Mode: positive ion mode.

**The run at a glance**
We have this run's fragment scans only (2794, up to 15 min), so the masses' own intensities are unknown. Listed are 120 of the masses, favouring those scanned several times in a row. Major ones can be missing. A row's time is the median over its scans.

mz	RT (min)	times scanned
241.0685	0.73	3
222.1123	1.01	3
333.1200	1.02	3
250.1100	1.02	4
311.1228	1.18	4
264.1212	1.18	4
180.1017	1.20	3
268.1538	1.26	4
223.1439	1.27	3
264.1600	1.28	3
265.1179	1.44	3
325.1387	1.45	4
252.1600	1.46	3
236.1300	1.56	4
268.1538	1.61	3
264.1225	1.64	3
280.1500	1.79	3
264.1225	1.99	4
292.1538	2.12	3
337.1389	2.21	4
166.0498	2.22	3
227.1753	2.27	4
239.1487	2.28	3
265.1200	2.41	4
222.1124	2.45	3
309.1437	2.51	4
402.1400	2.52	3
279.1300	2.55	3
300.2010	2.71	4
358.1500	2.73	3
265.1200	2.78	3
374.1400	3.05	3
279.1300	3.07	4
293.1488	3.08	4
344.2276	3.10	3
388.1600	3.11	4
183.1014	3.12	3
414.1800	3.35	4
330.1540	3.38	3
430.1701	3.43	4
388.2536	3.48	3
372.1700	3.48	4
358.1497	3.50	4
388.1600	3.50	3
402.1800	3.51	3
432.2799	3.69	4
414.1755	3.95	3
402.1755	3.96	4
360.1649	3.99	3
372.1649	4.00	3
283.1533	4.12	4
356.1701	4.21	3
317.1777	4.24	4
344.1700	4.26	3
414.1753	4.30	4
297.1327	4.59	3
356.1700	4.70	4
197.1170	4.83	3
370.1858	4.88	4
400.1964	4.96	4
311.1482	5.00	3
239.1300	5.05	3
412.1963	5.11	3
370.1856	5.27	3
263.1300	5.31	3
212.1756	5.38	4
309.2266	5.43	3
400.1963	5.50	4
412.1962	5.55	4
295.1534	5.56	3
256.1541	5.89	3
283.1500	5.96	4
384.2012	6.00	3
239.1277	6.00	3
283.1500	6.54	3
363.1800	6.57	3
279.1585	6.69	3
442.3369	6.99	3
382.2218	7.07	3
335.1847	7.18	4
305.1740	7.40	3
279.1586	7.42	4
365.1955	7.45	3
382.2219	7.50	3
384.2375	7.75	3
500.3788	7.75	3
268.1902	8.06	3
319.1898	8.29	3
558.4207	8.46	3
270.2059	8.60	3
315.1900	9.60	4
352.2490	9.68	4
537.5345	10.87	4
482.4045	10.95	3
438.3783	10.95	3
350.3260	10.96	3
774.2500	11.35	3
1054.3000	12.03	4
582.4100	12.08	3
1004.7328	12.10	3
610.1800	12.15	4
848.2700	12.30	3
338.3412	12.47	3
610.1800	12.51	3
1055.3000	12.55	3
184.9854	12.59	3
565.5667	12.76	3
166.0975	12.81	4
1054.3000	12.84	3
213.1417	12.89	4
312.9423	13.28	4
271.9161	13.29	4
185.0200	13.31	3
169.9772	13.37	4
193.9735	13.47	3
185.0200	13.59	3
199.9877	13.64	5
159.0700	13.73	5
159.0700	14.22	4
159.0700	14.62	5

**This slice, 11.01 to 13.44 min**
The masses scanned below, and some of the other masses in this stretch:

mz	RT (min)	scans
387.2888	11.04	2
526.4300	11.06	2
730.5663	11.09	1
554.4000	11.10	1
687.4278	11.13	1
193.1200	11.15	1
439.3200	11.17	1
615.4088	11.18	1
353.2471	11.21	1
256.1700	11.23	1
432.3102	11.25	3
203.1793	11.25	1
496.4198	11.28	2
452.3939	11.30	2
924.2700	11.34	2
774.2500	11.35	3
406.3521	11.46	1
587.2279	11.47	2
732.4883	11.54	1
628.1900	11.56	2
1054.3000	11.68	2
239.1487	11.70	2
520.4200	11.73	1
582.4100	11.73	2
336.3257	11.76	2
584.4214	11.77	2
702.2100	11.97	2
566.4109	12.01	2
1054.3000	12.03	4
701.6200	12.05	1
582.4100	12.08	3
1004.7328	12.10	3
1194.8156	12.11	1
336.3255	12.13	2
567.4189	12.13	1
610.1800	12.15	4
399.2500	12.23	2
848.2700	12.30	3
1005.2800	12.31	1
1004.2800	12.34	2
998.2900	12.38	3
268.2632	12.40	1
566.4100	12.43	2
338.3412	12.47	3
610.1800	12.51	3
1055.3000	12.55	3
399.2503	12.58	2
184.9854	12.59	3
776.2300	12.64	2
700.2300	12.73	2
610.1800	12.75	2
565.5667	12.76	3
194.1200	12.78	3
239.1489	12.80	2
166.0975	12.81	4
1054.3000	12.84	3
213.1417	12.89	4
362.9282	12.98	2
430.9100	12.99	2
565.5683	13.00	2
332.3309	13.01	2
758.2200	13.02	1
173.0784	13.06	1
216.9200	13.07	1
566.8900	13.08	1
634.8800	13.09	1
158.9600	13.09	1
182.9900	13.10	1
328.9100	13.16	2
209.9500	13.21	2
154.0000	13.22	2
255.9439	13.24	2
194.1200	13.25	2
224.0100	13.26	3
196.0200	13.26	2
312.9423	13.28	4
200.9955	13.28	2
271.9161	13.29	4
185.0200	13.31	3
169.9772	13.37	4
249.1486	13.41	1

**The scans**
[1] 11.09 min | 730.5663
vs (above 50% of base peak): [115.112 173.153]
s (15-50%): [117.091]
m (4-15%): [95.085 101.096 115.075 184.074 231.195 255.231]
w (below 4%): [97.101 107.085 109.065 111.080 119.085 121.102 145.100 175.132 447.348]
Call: C37H80NO12+; most likely C37H76O12 as [M+NH4]+. No structure assigned. Class: Organooxygen compounds.
Peak formulas, by exact mass:
95.085 C7H11+
101.096 C6H13O+
115.075 C6H11O2+
115.112 C7H15O+
117.091 C6H13O2+
173.153 C10H21O2+
231.195 C13H27O3+
255.231 C16H31O2+
Ranked candidates for C37H76O12 [M+NH4]+:
CCCCOCC(C)OCC(C)OCC(C)OCC(C)OCC(C)OCC(C)OCC(C)OCC(C)OCC(C)OCC(C)OCC(C)O: 0.38
CCCCOC(C)COC(C)COC(C)COC(C)COC(C)COC(C)COC(C)COC(C)COC(C)COC(C)COC(C)CO: 0.13
CCCCOCCCOCCCOCCCOCCCOCCCOCCCOCCCOCCCOCCCOCCCOCCCO: 0.03
none of these: 0.46

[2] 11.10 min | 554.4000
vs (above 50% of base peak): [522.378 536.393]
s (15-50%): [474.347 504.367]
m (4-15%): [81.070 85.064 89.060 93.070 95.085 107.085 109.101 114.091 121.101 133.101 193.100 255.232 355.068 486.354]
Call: By mass alone: 114.091 C6H12NO+, 109.101 C8H13+, 107.085 C8H11+, 95.085 C7H11+, 93.070 C7H9+, 89.060 C4H9O2+, 85.064 C5H9O+, 81.070 C6H9+.

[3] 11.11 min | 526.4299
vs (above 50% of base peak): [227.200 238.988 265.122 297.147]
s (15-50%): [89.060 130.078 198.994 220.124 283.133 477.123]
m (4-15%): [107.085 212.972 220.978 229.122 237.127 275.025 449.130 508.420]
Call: Ion formula C27H60NO8+; adduct and structure open. This scan alone may not settle the call.

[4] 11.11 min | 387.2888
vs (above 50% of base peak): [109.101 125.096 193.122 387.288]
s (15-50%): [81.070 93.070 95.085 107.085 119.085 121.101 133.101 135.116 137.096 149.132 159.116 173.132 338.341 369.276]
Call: Ion formula C25H39O3+; adduct and structure open.
Peak formulas, by exact mass:
81.070 C6H9+
93.070 C7H9+
95.085 C7H11+
107.085 C8H11+
109.101 C8H13+
119.085 C9H11+
125.096 C8H13O+
135.116 C10H15+
137.096 C9H13O+
149.132 C11H17+
173.132 C13H17+
193.122 C12H17O2+
387.288 C25H39O3+ precursor

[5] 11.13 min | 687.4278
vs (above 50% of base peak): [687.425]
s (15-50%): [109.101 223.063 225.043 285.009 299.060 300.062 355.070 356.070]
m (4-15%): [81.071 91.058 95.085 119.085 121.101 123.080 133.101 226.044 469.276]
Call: By mass alone: 119.085 C9H11+, 109.101 C8H13+, 95.085 C7H11+.

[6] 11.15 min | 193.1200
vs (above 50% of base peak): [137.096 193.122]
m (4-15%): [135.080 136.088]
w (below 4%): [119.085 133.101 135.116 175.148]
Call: By mass alone: 137.096 C9H13O+.

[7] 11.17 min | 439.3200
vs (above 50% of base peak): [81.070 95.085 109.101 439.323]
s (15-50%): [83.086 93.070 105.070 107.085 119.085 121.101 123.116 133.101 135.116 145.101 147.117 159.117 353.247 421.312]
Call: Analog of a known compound (CC(=CCCC(C)C1CCC2(C)C3=CCC4C(C)(C)C(=O)CCC4(C)C3CCC12C)C(=O)O); mass difference -16.0313, -CH4. Likely C29H42O3, observed as [M+H]+. The link is tentative.
Peak formulas, by exact mass:
81.070 C6H9+
83.086 C6H11+
93.070 C7H9+
95.085 C7H11+
105.070 C8H9+
107.085 C8H11+
109.101 C8H13+
119.085 C9H11+
123.116 C9H15+
135.116 C10H15+
147.117 C11H15+
439.323 C29H43O3+ precursor

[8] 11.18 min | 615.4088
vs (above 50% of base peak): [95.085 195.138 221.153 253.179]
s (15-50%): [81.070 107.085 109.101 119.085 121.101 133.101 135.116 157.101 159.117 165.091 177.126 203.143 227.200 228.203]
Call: Candidate ion formulas, none certain: C33H59O10+, score 0.54. If right, neutral C33H58O10, [M+H]+. If C33H59O10+: assigned ions: 253.179 C15H25O3+, 227.200 C14H27O2+, 221.153 C14H21O2+, 203.143 C14H19O+, 195.138 C12H19O2+, 177.126 C12H17O+, 165.091 C10H13O2+, 157.101 C12H13+, 135.116 C10H15+, 119.085 C9H11+, 109.101 C8H13+, 107.085 C8H11+, 95.085 C7H11+, 81.070 C6H9+.

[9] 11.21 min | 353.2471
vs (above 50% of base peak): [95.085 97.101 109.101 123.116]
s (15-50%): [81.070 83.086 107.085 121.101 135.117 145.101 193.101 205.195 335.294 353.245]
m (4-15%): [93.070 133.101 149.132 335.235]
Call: Ion formula C24H33O2+; adduct and structure open.
Peak formulas, by exact mass:
81.070 C6H9+
83.086 C6H11+
93.070 C7H9+
95.085 C7H11+
97.101 C7H13+
107.085 C8H11+
109.101 C8H13+
123.116 C9H15+
135.117 C10H15+
149.132 C11H17+
193.101 C15H13+
205.195 C15H25+
353.245 C24H33O2+ precursor

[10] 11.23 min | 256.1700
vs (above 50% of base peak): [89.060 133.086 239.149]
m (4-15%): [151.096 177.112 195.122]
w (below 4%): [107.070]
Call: Unknown.

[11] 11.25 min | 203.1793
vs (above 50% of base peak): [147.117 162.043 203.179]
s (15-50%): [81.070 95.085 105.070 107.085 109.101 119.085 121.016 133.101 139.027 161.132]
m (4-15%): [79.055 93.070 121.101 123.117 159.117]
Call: Ion formula C15H23+; adduct and structure open.
Peak formulas, by exact mass:
79.055 C6H7+
81.070 C6H9+
93.070 C7H9+
95.085 C7H11+
105.070 C8H9+ (loss of C7H14)
107.085 C8H11+ (loss of C7H12)
109.101 C8H13+ (loss of C7H10)
119.085 C9H11+ (loss of C6H12)
123.117 C9H15+ (loss of C6H8)
147.117 C11H15+ (loss of C4H8)
161.132 C12H17+ (loss of C3H6)
203.179 C15H23+ precursor

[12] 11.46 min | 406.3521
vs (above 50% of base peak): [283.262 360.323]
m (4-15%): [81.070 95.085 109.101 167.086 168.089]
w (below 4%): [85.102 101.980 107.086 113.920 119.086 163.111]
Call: C22H48NO5+; most likely C22H44O5 as [M+NH4]+. No structure assigned. Class: Fatty Acyls.
Peak formulas, by exact mass:
81.070 C6H9+
95.085 C7H11+
109.101 C8H13+
Ranked candidates for C22H44O5 [M+NH4]+:
2-[2-(2-hydroxyethoxy)ethoxy]ethyl hexadecanoate, CCCCCCCCCCCCCCCC(=O)OCCOCCOCCO: 0.46
none of these: 0.54

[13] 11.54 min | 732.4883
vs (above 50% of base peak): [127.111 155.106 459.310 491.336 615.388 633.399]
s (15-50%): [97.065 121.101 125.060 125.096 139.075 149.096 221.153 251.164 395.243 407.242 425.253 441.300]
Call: C38H70NO12+; most likely C38H66O12 as [M+NH4]+. No structure assigned.
Peak formulas, by exact mass:
97.065 C6H9O+
125.060 C7H9O2+
125.096 C8H13O+
127.111 C8H15O+
139.075 C8H11O2+
149.096 C10H13O+
155.106 C9H15O2+
221.153 C14H21O2+
251.164 C15H23O3+
395.243 C22H35O6+
425.253 C23H37O7+
615.388 C36H55O8+
633.399 C36H57O9+

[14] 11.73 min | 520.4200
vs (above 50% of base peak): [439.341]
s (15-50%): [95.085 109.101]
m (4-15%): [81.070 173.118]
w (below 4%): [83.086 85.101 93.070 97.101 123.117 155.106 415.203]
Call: C28H58NO7+; most likely C28H54O7 as [M+NH4]+. No structure assigned. Class: Glycerolipids.
Peak formulas, by exact mass:
81.070 C6H9+
95.085 C7H11+
109.101 C8H13+
173.118 C9H17O3+
439.341 C26H47O5+

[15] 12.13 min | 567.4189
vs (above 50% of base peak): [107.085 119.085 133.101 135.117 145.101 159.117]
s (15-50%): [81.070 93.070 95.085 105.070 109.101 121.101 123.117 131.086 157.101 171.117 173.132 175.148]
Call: Ion formula C40H55O2+; adduct and structure open.
Peak formulas, by exact mass:
81.070 C6H9+
93.070 C7H9+
95.085 C7H11+
105.070 C8H9+
107.085 C8H11+
109.101 C8H13+
119.085 C9H11+
123.117 C9H15+
131.086 C10H11+
135.117 C10H15+
157.101 C12H13+
171.117 C13H15+
173.132 C13H17+
175.148 C13H19+

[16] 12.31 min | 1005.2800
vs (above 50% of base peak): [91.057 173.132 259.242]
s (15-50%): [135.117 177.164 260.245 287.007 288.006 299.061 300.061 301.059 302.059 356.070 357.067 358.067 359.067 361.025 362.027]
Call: By mass alone: 173.132 C13H17+, 135.117 C10H15+.

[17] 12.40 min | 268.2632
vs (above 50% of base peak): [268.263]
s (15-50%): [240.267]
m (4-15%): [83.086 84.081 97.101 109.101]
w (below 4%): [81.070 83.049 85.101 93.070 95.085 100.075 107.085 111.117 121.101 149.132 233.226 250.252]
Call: Ion formula C17H34NO+; adduct and structure open.
Peak formulas, by exact mass:
81.070 C6H9+
83.049 C5H7O+
83.086 C6H11+
84.081 C5H10N+
85.101 C6H13+
93.070 C7H9+
95.085 C7H11+
97.101 C7H13+
100.075 C5H10NO+
107.085 C8H11+
109.101 C8H13+
111.117 C8H15+
233.226 C17H29+ (loss of H2O + NH3)
240.267 C16H34N+ (loss of CO)
250.252 C17H32N+ (loss of H2O)
268.263 C17H34NO+ precursor

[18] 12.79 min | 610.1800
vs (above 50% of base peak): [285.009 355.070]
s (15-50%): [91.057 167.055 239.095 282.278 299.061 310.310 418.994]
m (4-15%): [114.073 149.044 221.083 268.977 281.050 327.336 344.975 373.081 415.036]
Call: Likely siloxane background ion.

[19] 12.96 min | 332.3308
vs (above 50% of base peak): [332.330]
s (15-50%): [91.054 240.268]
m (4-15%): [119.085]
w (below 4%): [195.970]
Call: Ion formula C23H42N+; adduct and structure open.
Peak formulas, by exact mass:
91.054 C7H7+
119.085 C9H11+
240.268 C16H34N+ (loss of C7H8)
332.330 C23H42N+ precursor

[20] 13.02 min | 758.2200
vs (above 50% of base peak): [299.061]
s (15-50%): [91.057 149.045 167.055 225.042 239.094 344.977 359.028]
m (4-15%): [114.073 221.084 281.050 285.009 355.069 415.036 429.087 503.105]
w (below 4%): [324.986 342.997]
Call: Likely siloxane background ion.

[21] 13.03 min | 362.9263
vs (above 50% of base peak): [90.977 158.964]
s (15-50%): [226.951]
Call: Likely salt cluster ion.

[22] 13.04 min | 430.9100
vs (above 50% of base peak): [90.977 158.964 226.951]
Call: Likely salt cluster ion.

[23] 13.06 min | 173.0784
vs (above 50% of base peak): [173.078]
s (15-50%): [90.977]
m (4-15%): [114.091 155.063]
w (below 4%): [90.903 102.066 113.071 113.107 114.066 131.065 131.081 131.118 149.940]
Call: By mass alone: 131.081 C5H11N2O2+, 114.066 C4H8N3O+, 113.071 C5H9N2O+.

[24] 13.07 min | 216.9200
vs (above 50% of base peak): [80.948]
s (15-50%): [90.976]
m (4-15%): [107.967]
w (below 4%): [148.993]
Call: Likely inorganic or metal-containing ion.

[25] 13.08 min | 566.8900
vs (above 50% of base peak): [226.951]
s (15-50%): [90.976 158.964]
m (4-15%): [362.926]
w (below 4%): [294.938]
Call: Likely salt cluster ion.

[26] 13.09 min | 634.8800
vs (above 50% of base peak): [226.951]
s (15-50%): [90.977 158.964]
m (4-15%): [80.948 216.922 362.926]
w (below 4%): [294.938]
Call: Likely salt cluster ion.

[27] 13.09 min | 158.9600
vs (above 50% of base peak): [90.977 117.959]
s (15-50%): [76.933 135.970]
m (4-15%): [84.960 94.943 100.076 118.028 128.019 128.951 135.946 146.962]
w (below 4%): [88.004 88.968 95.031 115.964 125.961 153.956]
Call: Likely inorganic or metal-containing ion.

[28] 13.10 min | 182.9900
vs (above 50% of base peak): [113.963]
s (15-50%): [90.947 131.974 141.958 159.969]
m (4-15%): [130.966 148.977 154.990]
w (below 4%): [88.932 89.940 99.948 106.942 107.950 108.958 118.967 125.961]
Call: Likely inorganic or metal-containing ion.

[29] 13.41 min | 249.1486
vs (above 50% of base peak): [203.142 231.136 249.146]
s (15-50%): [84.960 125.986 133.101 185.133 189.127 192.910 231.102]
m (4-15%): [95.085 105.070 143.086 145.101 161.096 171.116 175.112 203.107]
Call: Losses from the precursor: CH2O2 to 203.142, C2H6O to 203.107, C2H4O2 to 189.127, CH2O2 + H2O to 185.133. By mass alone: 171.116 C13H15+, 105.070 C8H9+, 95.085 C7H11+.

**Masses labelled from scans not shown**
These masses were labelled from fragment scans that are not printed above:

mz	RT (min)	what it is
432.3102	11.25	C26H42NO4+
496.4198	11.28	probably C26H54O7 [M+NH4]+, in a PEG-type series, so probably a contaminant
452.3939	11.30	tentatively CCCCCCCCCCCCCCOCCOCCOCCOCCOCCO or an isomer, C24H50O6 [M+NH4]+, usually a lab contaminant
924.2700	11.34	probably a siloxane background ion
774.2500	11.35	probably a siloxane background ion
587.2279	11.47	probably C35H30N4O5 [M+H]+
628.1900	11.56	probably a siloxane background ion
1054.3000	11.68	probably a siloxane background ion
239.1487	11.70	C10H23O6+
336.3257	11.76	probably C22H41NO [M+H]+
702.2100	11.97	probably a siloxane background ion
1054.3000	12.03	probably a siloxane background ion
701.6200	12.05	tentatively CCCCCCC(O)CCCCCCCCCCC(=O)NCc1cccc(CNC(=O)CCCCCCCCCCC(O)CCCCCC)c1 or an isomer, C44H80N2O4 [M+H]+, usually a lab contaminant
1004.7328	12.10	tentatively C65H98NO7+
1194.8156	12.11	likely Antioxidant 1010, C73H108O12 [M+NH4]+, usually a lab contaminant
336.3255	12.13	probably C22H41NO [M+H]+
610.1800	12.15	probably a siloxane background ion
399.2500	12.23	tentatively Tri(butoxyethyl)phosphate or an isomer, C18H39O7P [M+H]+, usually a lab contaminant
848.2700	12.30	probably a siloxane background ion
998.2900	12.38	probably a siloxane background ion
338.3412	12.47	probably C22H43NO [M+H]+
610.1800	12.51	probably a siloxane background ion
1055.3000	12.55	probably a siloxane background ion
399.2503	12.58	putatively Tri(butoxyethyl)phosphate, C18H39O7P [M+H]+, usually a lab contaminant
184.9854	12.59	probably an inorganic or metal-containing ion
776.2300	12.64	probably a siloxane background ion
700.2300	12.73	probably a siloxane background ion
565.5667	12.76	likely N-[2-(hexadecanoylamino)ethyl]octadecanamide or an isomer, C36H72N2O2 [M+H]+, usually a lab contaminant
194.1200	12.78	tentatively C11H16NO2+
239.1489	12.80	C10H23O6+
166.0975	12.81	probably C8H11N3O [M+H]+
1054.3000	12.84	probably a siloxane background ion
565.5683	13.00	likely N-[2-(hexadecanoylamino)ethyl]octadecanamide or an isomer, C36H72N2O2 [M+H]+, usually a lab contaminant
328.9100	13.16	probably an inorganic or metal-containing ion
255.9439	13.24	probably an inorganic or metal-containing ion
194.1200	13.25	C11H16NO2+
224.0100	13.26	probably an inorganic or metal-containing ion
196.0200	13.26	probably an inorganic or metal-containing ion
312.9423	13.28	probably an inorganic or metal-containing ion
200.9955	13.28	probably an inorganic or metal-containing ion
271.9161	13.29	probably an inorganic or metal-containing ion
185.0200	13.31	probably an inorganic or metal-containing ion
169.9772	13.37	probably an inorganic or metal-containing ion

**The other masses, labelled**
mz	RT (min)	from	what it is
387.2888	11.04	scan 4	C25H39O3+
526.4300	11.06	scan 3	probably C27H60NO8+, in a PEG-type series, so probably a contaminant
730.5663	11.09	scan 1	probably C37H76O12 [M+NH4]+
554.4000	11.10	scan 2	unassigned
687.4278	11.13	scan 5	unassigned
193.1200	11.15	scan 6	unassigned
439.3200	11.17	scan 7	probably C29H42O3 [M+H]+
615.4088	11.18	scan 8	unassigned
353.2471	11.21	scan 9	C24H33O2+
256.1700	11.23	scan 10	unassigned
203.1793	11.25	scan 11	C15H23+
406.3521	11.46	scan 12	probably C22H44O5 [M+NH4]+
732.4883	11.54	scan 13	probably C38H66O12 [M+NH4]+
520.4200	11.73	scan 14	probably C28H54O7 [M+NH4]+
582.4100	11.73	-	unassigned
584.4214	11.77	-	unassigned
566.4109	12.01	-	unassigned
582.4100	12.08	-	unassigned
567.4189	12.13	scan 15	C40H55O2+
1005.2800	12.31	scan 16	unassigned
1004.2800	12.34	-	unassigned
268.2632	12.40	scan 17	C17H34NO+
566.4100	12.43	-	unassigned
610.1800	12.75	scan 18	probably a siloxane background ion
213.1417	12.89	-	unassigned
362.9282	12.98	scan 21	probably a salt cluster ion
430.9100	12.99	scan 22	probably a salt cluster ion
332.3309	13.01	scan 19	C23H42N+
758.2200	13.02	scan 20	probably a siloxane background ion
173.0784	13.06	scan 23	unassigned
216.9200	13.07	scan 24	probably an inorganic or metal-containing ion
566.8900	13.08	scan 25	probably a salt cluster ion
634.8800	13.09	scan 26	probably a salt cluster ion
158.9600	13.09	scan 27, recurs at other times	probably an inorganic or metal-containing ion (perhaps background, or a peak's tail)
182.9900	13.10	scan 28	probably an inorganic or metal-containing ion
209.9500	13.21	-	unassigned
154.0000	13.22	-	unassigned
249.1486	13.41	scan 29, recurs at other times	unassigned (perhaps background, or a peak's tail)